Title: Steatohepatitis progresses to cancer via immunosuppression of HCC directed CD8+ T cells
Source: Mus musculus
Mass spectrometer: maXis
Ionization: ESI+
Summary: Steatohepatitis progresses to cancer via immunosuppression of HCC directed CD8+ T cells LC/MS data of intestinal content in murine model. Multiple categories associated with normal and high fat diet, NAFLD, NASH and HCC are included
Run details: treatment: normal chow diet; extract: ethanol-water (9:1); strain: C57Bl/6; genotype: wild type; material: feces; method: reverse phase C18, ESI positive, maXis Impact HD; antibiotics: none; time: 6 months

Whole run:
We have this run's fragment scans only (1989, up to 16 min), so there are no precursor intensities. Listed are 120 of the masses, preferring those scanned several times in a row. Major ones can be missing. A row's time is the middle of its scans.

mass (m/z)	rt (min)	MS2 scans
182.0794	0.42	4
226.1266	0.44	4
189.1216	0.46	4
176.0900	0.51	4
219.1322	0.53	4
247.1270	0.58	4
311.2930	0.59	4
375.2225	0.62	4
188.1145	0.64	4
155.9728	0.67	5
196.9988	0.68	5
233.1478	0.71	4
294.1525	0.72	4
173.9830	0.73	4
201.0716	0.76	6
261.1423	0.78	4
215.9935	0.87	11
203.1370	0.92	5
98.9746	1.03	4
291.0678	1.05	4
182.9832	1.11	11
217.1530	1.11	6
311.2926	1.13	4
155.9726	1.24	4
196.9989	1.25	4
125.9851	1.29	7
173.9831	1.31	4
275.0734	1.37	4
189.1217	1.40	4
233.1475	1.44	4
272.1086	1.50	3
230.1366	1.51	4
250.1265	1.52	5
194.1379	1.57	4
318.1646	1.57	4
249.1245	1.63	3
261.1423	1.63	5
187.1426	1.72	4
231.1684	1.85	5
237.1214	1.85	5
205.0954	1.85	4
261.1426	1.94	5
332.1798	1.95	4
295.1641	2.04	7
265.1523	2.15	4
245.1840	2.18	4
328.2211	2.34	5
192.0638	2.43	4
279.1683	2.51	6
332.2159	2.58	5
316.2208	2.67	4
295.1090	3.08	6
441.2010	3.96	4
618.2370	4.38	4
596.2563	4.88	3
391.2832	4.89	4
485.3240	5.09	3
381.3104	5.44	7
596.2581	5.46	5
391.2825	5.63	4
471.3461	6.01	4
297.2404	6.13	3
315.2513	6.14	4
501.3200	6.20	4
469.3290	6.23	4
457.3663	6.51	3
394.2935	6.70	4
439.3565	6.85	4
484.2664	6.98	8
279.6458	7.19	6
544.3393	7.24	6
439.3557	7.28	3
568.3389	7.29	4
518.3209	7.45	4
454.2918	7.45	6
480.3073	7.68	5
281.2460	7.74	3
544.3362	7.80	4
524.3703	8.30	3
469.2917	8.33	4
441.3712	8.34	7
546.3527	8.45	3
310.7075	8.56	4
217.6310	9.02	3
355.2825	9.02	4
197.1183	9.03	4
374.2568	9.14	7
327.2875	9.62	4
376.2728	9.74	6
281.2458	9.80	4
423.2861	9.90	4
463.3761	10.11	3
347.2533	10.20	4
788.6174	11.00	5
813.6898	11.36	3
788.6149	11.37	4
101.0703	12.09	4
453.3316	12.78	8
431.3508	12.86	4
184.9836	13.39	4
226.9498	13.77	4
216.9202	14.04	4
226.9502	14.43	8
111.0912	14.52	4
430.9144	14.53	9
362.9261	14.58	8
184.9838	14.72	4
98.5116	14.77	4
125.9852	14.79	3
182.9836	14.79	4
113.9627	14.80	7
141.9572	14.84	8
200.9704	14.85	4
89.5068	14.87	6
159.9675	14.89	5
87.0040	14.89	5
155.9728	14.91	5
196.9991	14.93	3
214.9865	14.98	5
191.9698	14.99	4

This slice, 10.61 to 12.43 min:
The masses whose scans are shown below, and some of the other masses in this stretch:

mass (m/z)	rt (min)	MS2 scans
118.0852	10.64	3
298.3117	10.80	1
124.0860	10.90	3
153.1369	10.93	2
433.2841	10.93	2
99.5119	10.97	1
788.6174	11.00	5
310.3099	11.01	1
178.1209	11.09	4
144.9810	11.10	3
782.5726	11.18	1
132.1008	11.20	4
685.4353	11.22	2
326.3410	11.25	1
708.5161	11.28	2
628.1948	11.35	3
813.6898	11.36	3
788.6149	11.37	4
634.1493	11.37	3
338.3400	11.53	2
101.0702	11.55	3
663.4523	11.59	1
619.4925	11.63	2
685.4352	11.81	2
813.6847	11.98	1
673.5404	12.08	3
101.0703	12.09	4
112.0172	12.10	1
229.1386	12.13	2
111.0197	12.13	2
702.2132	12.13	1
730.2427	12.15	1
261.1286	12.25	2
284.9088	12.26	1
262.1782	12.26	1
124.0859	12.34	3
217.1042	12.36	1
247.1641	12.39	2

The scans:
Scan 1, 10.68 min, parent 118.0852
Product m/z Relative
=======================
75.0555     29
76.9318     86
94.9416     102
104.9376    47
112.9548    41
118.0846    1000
Ion formula probably C5H12NO2+. This scan alone may not settle the call.

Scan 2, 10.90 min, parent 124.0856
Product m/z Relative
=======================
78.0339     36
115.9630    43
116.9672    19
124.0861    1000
Ion formula probably C6H10N3+. This scan alone may not settle the call.

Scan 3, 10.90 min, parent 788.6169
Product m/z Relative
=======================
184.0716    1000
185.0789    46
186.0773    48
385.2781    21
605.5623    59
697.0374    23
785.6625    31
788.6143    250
Likely the lipid PC 36:1 (C44H86NO8P, [M+H]+).
Fragment ions:
- 184.0716 C5H15NO4P+
- 185.0789 C9H13O4+
- 788.6143 C44H87NO8P+ precursor

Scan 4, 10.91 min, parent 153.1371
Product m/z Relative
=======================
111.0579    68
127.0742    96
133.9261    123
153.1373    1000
Ion formula probably C9H17N2+. This scan alone may not settle the call.

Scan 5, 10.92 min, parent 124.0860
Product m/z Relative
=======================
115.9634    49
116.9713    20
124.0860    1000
Ion formula probably C6H10N3+. This scan alone may not settle the call.

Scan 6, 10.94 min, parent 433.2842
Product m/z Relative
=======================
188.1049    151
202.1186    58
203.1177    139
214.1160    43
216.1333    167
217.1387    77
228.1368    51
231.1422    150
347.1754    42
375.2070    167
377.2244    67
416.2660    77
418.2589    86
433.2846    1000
Ion formula probably C28H37N2O2+. This scan alone may not settle the call.

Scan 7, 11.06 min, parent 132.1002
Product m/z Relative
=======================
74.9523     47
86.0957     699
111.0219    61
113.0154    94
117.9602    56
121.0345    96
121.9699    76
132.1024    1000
Ion C6H14NO2+, likely [M+H]+ of C6H13NO2; structure open. Class: Carboxylic acids and derivatives. This scan alone may not settle the call.
Fragment ions:
- 86.0957 C5H12N+ (loss of CH2O2)
- 132.1024 C6H14NO2+ precursor

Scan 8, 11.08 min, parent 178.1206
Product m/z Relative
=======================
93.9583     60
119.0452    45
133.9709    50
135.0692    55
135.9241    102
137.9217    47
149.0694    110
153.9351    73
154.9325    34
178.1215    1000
Composition C11H16NO+; not identified further. This scan alone may not settle the call.

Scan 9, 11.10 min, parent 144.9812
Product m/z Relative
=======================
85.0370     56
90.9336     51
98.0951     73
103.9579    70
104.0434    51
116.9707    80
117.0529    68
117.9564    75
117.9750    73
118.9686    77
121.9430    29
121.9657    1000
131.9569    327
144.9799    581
Likely inorganic or metal-containing ion. This scan alone may not settle the call.

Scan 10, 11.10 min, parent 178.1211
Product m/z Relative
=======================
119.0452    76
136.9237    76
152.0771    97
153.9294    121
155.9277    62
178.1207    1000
Composition C11H16NO+; not identified further. This scan alone may not settle the call.

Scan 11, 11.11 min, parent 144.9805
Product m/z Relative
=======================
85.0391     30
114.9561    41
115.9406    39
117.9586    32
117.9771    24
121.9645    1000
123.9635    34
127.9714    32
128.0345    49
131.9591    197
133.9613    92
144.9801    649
Likely inorganic or metal-containing ion.

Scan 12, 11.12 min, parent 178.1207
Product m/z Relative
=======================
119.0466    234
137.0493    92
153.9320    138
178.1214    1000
Composition C11H16NO+; not identified further. This scan alone may not settle the call.
Fragment ions:
- 119.0466 C8H7O+ (loss of C3H9N)
- 178.1214 C11H16NO+ precursor

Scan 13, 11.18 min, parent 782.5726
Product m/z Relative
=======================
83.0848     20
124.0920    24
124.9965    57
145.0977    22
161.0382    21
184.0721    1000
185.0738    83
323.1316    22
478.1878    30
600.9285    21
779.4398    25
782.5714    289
Ion C44H81NO8P+, likely [M+H]+ of C44H80NO8P; structure open. Class: Glycerophospholipids.
Fragment ions:
- 184.0721 C5H15NO4P+
- 782.5714 C44H81NO8P+ precursor

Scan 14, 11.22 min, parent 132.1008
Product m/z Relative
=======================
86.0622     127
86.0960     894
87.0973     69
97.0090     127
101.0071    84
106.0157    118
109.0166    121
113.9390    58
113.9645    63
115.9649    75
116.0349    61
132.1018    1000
[M+H]+ of C6H13NO2; a weak lead is Leucine, CC(C)CC(N)C(=O)O or something close to it. Class: Carboxylic acids and derivatives.
Fragment ions:
- 86.0960 C5H12N+ (loss of CH2O2)
- 132.1018 C6H14NO2+ precursor

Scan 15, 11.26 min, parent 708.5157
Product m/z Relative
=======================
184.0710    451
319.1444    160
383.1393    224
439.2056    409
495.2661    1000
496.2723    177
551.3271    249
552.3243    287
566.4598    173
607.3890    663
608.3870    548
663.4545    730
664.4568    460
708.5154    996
Mass differences fit C2H7N to 663.4545. Tentative formulas, best first: C37H75NO9P+, score 0.27. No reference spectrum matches.

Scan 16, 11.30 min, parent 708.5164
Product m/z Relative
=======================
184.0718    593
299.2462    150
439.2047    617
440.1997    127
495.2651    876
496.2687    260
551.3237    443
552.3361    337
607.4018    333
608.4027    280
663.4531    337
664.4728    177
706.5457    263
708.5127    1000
Mass differences fit C2H7N to 663.4531. No confident formula. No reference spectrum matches.

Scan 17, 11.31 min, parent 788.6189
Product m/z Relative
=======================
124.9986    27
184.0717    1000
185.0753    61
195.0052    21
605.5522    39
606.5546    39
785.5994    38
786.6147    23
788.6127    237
Ion C44H87NO8P+, likely [M+H]+ of C44H86NO8P; structure open. Class: Glycerophospholipids.
Fragment ions:
- 184.0717 C5H15NO4P+
- 788.6127 C44H87NO8P+ precursor

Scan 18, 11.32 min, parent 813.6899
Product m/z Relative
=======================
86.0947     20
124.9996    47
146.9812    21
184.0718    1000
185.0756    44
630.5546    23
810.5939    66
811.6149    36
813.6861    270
A weak lead: SM 42:2;O2, C47H93N2O6P, [M+H]+. This scan alone may not settle the call.
Fragment ions:
- 124.9996 C2H6O4P+
- 184.0718 C5H15NO4P+
- 813.6861 C47H94N2O6P+ precursor

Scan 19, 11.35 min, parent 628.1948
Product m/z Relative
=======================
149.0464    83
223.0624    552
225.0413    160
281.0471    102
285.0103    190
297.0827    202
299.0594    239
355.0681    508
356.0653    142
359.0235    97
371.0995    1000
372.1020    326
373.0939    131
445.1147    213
Likely siloxane background ion.

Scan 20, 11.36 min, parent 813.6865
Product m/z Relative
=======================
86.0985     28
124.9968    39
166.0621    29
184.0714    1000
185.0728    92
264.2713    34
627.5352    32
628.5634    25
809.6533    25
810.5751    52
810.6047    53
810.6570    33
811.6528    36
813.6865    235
Likely the lipid SM 42:2;O2 (C47H93N2O6P, [M+H]+). This scan alone may not settle the call.
Fragment ions:
- 184.0714 C5H15NO4P+
- 813.6865 C47H94N2O6P+ precursor

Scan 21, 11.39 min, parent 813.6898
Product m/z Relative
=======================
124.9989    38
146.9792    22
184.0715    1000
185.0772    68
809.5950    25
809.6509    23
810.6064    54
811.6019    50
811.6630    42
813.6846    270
Likely the lipid SM 42:2;O2 (C47H93N2O6P, [M+H]+). This scan alone may not settle the call.
Fragment ions:
- 184.0715 C5H15NO4P+
- 813.6846 C47H94N2O6P+ precursor

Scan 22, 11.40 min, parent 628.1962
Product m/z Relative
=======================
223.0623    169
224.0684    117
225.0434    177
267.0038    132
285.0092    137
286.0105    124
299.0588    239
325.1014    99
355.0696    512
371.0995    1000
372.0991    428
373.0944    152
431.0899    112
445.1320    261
Likely siloxane background ion. This scan alone may not settle the call.

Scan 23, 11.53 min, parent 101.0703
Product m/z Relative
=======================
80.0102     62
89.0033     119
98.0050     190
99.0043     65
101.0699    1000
Ion formula probably C4H9N2O+. This scan alone may not settle the call.

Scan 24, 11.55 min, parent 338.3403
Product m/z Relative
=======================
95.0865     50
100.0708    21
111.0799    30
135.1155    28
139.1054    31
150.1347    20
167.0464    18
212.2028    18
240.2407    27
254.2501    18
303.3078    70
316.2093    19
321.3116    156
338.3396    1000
A weak lead: FA 22:1 amide, C22H43NO, [M+H]+.

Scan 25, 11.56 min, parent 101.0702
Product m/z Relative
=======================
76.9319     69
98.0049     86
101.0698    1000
Ion formula probably C4H9N2O+. This scan alone may not settle the call.

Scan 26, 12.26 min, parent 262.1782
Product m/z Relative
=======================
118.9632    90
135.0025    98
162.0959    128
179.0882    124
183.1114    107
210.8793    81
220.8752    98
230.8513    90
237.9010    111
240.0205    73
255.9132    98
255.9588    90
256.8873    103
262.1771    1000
Ion formula probably C16H24NO2+. This scan alone may not settle the call.

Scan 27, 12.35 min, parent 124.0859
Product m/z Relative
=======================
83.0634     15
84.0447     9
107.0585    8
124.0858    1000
Composition C6H10N3+; not identified further. This scan alone may not settle the call.

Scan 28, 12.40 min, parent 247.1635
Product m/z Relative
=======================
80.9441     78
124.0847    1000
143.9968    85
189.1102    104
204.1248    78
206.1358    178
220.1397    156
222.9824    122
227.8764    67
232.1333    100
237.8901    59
Ion formula probably C12H19N6+. This scan alone may not settle the call.
Fragment ions:
- 124.0847 C6H10N3+
- 189.1102 C10H13N4+ (loss of C2H6N2)
- 204.1248 C10H14N5+ (loss of C2H5N)

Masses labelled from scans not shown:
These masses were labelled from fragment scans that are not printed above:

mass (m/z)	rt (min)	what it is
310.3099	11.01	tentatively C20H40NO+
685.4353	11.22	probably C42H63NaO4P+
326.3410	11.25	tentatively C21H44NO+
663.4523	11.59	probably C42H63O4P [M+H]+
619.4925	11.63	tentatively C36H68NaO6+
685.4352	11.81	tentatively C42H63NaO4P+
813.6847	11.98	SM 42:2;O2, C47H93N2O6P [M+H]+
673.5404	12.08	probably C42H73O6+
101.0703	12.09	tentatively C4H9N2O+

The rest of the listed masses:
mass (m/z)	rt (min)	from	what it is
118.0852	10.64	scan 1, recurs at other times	tentatively C5H12NO2+ (perhaps background, or a peak's tail)
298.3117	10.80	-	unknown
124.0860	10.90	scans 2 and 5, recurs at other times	tentatively C6H10N3+ (perhaps background, or a peak's tail)
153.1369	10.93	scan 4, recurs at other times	tentatively C9H17N2+ (perhaps background, or a peak's tail)
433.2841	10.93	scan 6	tentatively C28H37N2O2+
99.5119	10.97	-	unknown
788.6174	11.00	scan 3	likely PC 36:1, C44H86NO8P [M+H]+
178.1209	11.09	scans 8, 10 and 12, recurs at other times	probably C11H16NO+ (perhaps background, or a peak's tail)
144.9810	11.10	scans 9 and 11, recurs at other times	probably an inorganic or metal-containing ion (perhaps background, or a peak's tail)
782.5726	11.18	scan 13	probably C44H80NO8P [M+H]+
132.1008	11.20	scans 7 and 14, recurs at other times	tentatively Leucine or an isomer, C6H13NO2 [M+H]+ (perhaps background, or a peak's tail)
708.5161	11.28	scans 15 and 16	unknown
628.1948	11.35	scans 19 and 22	probably a siloxane background ion
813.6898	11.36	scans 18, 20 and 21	likely SM 42:2;O2, C47H93N2O6P [M+H]+
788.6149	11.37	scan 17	probably C44H86NO8P [M+H]+
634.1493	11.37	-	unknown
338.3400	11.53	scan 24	tentatively FA 22:1 amide, C22H43NO [M+H]+, usually a lab contaminant
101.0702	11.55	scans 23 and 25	tentatively C4H9N2O+
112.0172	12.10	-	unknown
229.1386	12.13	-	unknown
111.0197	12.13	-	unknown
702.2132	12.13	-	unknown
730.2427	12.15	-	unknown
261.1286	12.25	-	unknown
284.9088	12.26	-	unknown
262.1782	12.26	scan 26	tentatively C16H24NO2+
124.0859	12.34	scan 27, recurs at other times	probably C6H10N3+ (perhaps background, or a peak's tail)
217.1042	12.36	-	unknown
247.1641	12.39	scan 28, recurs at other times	tentatively C12H19N6+ (perhaps background, or a peak's tail)